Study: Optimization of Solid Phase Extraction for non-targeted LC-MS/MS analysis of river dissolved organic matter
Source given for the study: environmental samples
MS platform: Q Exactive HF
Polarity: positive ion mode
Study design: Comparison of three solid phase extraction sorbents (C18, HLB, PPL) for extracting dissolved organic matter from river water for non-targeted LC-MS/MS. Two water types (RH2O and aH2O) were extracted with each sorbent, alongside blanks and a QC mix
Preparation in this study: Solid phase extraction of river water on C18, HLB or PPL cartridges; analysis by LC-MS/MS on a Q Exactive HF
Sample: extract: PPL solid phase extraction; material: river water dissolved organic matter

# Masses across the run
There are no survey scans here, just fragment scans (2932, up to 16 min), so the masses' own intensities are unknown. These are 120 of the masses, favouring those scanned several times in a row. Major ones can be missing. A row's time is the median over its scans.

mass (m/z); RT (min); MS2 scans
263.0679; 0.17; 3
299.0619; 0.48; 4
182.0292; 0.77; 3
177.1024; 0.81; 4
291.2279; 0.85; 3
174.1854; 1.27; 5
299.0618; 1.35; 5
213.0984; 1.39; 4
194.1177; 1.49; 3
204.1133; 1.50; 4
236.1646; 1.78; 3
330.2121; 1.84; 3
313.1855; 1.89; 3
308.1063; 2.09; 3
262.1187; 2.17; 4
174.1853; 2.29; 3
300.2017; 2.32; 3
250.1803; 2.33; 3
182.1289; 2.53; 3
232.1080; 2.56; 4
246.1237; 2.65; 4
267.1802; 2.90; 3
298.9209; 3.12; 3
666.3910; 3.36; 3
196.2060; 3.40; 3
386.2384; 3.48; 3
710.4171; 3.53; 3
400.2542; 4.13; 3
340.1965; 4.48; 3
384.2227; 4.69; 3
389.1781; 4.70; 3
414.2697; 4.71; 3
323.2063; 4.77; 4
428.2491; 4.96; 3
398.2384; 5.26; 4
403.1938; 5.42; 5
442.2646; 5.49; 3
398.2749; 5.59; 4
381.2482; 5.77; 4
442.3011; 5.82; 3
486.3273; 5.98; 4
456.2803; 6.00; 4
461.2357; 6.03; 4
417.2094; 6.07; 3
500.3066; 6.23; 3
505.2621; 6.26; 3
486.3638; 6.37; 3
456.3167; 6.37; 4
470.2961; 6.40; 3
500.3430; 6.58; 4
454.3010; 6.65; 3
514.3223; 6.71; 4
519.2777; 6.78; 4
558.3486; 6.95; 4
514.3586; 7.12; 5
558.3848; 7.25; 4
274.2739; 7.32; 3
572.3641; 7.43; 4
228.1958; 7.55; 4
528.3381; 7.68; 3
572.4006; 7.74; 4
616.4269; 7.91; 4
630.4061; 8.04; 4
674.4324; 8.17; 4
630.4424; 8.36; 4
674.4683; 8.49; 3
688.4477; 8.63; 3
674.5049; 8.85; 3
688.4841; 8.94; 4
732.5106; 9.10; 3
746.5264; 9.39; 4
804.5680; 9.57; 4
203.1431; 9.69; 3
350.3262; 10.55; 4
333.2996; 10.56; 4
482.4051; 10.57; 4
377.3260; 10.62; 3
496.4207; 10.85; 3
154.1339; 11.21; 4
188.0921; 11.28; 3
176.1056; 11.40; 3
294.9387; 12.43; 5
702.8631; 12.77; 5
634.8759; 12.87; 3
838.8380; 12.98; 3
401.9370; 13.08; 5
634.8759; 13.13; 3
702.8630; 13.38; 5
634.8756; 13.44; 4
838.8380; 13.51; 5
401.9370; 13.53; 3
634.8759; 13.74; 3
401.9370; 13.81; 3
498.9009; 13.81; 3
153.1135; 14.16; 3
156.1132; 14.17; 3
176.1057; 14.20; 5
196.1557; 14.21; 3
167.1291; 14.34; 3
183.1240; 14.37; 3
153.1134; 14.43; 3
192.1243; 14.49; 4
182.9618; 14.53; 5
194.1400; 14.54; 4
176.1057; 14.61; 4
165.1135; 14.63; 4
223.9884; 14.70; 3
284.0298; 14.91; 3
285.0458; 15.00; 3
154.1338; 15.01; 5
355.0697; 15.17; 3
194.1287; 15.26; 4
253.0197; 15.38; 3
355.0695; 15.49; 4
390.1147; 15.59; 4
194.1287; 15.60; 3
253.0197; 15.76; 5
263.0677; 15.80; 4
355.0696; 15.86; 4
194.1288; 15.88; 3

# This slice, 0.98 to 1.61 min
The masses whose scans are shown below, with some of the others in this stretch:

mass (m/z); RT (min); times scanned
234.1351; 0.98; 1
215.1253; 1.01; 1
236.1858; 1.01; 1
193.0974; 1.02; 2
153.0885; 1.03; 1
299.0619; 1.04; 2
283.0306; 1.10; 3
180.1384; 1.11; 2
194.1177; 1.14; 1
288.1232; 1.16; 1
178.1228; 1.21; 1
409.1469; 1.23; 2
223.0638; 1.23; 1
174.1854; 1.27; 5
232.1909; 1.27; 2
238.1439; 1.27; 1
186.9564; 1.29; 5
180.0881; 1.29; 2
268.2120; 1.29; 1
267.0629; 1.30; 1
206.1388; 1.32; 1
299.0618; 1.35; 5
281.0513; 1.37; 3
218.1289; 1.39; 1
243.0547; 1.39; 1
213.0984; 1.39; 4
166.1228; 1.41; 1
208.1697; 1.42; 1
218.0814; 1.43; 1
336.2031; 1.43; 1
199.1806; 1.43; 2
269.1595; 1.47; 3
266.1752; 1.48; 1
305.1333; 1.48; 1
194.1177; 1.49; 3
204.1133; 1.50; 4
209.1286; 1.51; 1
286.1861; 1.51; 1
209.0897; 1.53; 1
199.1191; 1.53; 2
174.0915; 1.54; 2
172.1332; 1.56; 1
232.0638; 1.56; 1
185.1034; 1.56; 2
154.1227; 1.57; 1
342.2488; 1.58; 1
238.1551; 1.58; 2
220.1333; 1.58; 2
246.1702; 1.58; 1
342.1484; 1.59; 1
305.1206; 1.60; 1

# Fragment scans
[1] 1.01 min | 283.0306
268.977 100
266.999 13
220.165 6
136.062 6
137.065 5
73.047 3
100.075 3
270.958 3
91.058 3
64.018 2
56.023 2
Likely inorganic or metal-containing ion. Estimated probability 0.80.

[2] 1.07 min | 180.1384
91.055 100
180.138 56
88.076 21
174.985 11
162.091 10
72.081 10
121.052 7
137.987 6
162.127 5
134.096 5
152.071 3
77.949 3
Composition C11H18NO+; not identified further. Estimated probability 1.00. Class: Benzene and substituted derivatives.
Fragment ions:
- 72.081 C4H10N+
- 88.076 C4H10NO+ (loss of C7H8)
- 91.055 C7H7+ (loss of C4H11NO)
- 134.096 C9H12N+ (loss of C2H6O)
- 162.127 C11H16N+ (loss of H2O)
- 180.138 precursor

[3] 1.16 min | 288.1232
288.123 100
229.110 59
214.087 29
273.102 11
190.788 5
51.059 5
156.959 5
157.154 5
Composition C16H18NO4+; not identified further. Estimated probability 1.00.
Fragment ions:
- 214.087 C13H12NO2+ (loss of C3H6O2)
- 229.110 C14H15NO2+•
- 288.123 precursor

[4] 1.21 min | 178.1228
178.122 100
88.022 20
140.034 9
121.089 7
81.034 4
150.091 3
Composition C11H16NO+; not identified further. This scan alone may not settle the call.

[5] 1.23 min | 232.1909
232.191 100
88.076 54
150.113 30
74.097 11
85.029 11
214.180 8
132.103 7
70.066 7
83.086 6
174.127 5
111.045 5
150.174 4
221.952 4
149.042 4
Likely formula C12H25NO3 ([M+H]+, ion C12H26NO3+). Estimated probability 0.91. Class: Organonitrogen compounds.
Fragment ions:
- 70.066 C4H8N+
- 74.097 C4H12N+
- 83.086 C6H11+
- 85.029 C4H5O2+
- 88.076 C4H10NO+
- 111.045 C6H7O2+
- 132.103 C6H14NO2+
- 150.113 C6H16NO3+ (loss of C6H10)
- 214.180 C12H24NO2+ (loss of H2O)
- 232.191 precursor
Candidates for C12H25NO3 [M+H]+, with the chance of each:
- 2-[cyclohexyl-[2-(2-hydroxyethoxy)ethyl]amino]ethanol, OCCOCCN(CCO)C1CCCCC1 0.48
- something else 0.52

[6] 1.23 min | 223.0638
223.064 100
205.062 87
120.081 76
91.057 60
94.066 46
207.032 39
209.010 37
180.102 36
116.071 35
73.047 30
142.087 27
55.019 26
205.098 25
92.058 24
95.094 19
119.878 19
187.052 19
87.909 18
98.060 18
Fragments with one fitting formula: 120.081 C8H10N+, 94.066 C6H8N+.

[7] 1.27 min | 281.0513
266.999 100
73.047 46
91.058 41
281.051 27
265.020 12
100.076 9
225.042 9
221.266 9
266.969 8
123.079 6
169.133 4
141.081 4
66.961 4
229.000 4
Likely siloxane background ion. Estimated probability 0.95.

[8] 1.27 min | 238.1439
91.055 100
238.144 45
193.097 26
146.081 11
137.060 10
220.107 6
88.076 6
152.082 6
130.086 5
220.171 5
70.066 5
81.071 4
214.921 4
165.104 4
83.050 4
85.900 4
Composition C13H20NO3+; not identified further. Estimated probability 0.99.
Fragment ions:
- 70.066 C4H8N+
- 88.076 C4H10NO+
- 91.055 C7H7+
- 130.086 C6H12NO2+
- 137.060 C8H9O2+
- 146.081 C6H12NO3+ (loss of C7H8)
- 238.144 precursor

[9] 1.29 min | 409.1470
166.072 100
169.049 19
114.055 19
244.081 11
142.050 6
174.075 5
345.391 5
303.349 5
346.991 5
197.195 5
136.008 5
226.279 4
Fragments with one fitting formula: 166.072 C6H8N5O+, 142.050 C6H8NO3+, 114.055 C5H8NO2+.

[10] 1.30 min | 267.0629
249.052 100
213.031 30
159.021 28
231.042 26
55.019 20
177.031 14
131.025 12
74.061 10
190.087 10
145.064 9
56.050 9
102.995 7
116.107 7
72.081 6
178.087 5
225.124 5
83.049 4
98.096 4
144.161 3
[M+H]+ of C9H15O7P; best candidate, uncertain: 3-[bis(2-carboxyethyl)phosphoryl]propanoic acid, O=C(O)CCP(=O)(CCC(=O)O)CCC(=O)O. Estimated probability 0.53.
Fragment ions:
- 55.019 C3H3O+
- 159.021 C6H8O3P+
- 177.031 C6H10O4P+ (loss of C3H6O3)
- 213.031 C9H10O4P+ (loss of 3 H2O)
- 231.042 C9H12O5P+ (loss of 2 H2O)
- 249.052 C9H14O6P+ (loss of H2O)
Candidates for C9H15O7P [M+H]+, with the chance of each:
- 3-[bis(2-carboxyethyl)phosphoryl]propanoic acid, O=C(O)CCP(=O)(CCC(=O)O)CCC(=O)O 0.53
- something else 0.47

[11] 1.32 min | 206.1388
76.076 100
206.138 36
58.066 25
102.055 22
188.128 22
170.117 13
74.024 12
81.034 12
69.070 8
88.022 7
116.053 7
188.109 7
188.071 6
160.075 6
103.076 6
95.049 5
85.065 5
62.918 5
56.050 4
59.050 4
Likely Dexpanthenol, CC(C)(CO)C(O)C(=O)NCCCO (C9H19NO4, [M+H]+). Estimated probability 0.87. Class: Fatty Acyls.
Fragment ions:
- 56.050 C3H6N+
- 58.066 C3H8N+
- 69.070 C5H9+
- 74.024 C2H4NO2+
- 76.076 C3H10NO+
- 81.034 C5H5O+
- 85.065 C5H9O+
- 95.049 C6H7O+
- 102.055 C4H8NO2+ (*C(=O)NCCCO)
- 103.076 C5H11O2+ (*C(O)C(C)(C)CO)
- 170.117 C9H16NO2+ (loss of 2 H2O)
- 188.128 C9H18NO3+ (loss of H2O)
- 206.138 precursor
Candidates for C9H19NO4 [M+H]+, with the chance of each:
- Dexpanthenol, CC(C)(CO)C(O)C(=O)NCCCO 0.87
- something else 0.13

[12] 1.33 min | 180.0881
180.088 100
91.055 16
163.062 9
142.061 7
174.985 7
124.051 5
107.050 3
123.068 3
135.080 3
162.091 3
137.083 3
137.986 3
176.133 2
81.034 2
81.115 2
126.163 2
Likely formula C7H9N5O ([M+H]+, ion C7H10N5O+).

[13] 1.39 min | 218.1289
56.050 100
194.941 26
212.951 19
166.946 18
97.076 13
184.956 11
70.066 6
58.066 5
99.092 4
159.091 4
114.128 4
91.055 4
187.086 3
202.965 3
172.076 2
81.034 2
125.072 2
C12H15N3O, seen as [M+H]+; assigned to Noramidopyrine, CNc1c(C)n(C)n(-c2ccccc2)c1=O. Estimated probability 0.90. Class: Azoles.
Fragment ions:
- 56.050 C3H6N+
- 58.066 C3H8N+
- 70.066 C4H8N+
- 97.076 C5H9N2+
- 99.092 C5H11N2+
- 159.091 C10H11N2+ (loss of C2H5NO)
Candidates for C12H15N3O [M+H]+, with the chance of each:
- Noramidopyrine, CNc1c(C)n(C)n(-c2ccccc2)c1=O 0.90
- something else 0.10

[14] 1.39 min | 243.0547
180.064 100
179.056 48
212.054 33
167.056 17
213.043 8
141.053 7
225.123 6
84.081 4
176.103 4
Tentative composition C8H11N4O3S+. Estimated probability 0.61.
Fragment ions:
- 84.081 C5H10N+
- 167.056 C6H7N4O2+ (loss of C2H4OS)
- 179.056 C7H7N4O2+ (loss of CH4OS)
- 180.064 C7H8N4O2+•

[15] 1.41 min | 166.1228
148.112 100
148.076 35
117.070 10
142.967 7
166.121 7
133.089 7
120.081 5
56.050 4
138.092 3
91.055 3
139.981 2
Composition C10H16NO+; not identified further. Estimated probability 1.00.
Fragment ions:
- 56.050 C3H6N+
- 117.070 C9H9+
- 120.081 C8H10N+ (loss of C2H6O)
- 148.112 C10H14N+ (loss of H2O)
- 166.121 precursor

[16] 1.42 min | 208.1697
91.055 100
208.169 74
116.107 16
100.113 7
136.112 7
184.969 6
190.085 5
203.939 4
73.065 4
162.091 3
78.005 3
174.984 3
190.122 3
Composition C13H22NO+; not identified further. Estimated probability 1.00. Class: Benzene and substituted derivatives.
Fragment ions:
- 73.065 C4H9O+
- 91.055 C7H7+
- 100.113 C6H14N+
- 116.107 C6H14NO+ (loss of C7H8)
- 136.112 C9H14N+ (loss of C4H8O)
- 208.169 precursor
Candidates for C13H22NO [M]+, with the chance of each:
- C[N+](C)(CCCCO)Cc1ccccc1 (in silico) 0.14
- CCC(O)C[N+](C)(C)Cc1ccccc1 (in silico) 0.08
- something else 0.78

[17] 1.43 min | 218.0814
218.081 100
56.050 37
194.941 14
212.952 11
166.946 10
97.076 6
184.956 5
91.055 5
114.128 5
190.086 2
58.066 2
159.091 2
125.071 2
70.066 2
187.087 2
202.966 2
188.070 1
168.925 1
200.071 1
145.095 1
Tentative composition C12H12NO3+. This ion alone may not settle the call.

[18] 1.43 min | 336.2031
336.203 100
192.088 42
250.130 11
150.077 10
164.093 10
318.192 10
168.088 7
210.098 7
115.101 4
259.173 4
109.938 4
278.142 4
Mass differences fit H2O to 318.192. Ranked ion formulas (unconfirmed): C16H26N5O3+, score 0.89. The first would be C16H25N5O3 as [M+H]+. Assuming C16H26N5O3+: fragment formulas: 318.192 C16H24N5O2+, 250.130 C11H16N5O2+, 210.098 C8H12N5O2+, 192.088 C8H10N5O+, 168.088 C6H10N5O+, 164.093 C7H10N5+, 150.077 C6H8N5+.

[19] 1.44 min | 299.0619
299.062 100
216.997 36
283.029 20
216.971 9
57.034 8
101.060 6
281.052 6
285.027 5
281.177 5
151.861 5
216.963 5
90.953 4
Mass differences fit H2O to 281.052.

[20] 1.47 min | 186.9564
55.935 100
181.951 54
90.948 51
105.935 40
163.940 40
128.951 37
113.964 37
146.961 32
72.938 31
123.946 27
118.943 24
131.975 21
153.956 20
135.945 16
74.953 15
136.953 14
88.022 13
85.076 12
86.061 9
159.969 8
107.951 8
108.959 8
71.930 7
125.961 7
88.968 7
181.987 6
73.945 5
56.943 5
Likely inorganic or metal-containing ion. Estimated probability 0.80.

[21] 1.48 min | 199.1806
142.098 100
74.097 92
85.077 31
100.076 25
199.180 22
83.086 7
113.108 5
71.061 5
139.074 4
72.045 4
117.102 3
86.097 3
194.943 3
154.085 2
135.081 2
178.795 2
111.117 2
Likely formula C11H22N2O ([M+H]+, ion C11H23N2O+). Estimated probability 0.77. Class: Organic carbonic acids and derivatives.
Fragment ions:
- 71.061 C3H7N2+
- 74.097 C4H12N+
- 83.086 C6H11+
- 85.077 C4H9N2+
- 100.076 C5H10NO+ (loss of C6H13N)
- 113.108 C6H13N2+ (loss of C5H10O)
- 199.180 precursor
Candidates for C11H22N2O [M+H]+, with the chance of each:
- 3-cyclohexyl-1,1-diethylurea, CCN(CC)C(=O)NC1CCCCC1 0.48
- something else 0.52

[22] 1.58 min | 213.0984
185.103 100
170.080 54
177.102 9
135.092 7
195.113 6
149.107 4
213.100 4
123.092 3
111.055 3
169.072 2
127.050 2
Likely CN(C=O)c1c(N)n(C)c(=O)n(C)c1=O (C8H12N4O3, [M+H]+). Estimated probability 0.71. Class: Diazines.
Fragment ions:
- 170.080 C6H10N4O2+•
- 185.103 C7H13N4O2+ (loss of CO)
- 213.100 precursor
Candidates for C8H12N4O3 [M+H]+, with the chance of each:
- CN(C=O)c1c(N)n(C)c(=O)n(C)c1=O 0.71
- something else 0.29

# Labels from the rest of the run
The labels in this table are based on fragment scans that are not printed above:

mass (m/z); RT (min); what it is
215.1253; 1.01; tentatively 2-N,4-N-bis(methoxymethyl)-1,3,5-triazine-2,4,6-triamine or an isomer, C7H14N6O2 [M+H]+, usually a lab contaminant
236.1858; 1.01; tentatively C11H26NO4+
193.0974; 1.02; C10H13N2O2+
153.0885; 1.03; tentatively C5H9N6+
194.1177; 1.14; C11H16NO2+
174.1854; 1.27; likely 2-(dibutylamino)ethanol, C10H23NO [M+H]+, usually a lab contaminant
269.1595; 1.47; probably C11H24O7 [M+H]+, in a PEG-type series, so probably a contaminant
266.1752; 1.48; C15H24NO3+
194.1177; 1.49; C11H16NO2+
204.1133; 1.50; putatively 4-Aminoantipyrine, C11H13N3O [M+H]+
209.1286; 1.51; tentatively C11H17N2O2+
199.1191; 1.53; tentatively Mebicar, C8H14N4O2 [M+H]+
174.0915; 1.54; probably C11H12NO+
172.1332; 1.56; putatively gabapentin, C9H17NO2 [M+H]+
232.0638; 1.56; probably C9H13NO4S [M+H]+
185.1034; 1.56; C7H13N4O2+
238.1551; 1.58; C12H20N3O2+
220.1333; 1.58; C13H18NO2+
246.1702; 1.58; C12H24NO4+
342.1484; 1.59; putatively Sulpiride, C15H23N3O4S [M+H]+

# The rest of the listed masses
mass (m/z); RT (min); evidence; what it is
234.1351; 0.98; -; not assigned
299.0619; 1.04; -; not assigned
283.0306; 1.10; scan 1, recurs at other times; probably an inorganic or metal-containing ion (perhaps background, or a peak's tail)
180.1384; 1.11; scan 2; C11H18NO+
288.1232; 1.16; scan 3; C16H18NO4+
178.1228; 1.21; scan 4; probably C11H16NO+
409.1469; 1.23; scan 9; not assigned
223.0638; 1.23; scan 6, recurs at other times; not assigned (perhaps background, or a peak's tail)
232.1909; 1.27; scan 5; probably C12H25NO3 [M+H]+
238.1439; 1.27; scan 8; C13H20NO3+
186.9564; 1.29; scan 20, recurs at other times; probably an inorganic or metal-containing ion (perhaps background, or a peak's tail)
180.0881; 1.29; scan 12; probably C7H9N5O [M+H]+
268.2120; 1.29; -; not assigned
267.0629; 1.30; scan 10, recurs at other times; tentatively 3-[bis(2-carboxyethyl)phosphoryl]propanoic acid, C9H15O7P [M+H]+ (perhaps background, or a peak's tail)
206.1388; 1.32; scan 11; likely Dexpanthenol, C9H19NO4 [M+H]+
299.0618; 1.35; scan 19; not assigned
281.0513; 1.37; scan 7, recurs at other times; probably a siloxane background ion (perhaps background, or a peak's tail)
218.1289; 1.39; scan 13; Noramidopyrine, C12H15N3O [M+H]+
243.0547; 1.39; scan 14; tentatively C8H11N4O3S+
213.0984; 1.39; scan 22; likely CN(C=O)c1c(N)n(C)c(=O)n(C)c1=O, C8H12N4O3 [M+H]+
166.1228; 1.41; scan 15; C10H16NO+
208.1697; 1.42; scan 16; C13H22NO+
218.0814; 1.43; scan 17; tentatively C12H12NO3+
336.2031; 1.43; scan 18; not assigned
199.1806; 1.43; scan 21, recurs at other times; probably C11H22N2O [M+H]+ (perhaps background, or a peak's tail)
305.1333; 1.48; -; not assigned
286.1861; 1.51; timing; probably [M+NH4]+ of the molecule that gives 269.1595 (C11H24O7), in a PEG-type series, so probably a contaminant
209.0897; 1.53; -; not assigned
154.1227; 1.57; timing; probably [M+H-H2O]+ of the molecule that gives 172.1332 (putatively gabapentin)
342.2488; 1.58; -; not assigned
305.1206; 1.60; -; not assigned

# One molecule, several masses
- At 1.47 min, 2 masses probably come from one molecule, C11H24O7, in a PEG-type series, so probably a contaminant: 269.1595 [M+H]+ and 286.1861 [M+NH4]+.
- At 1.56 min, 2 masses probably come from one molecule, putatively gabapentin (C9H17NO2): 172.1332 [M+H]+ and 154.1227 [M+H-H2O]+.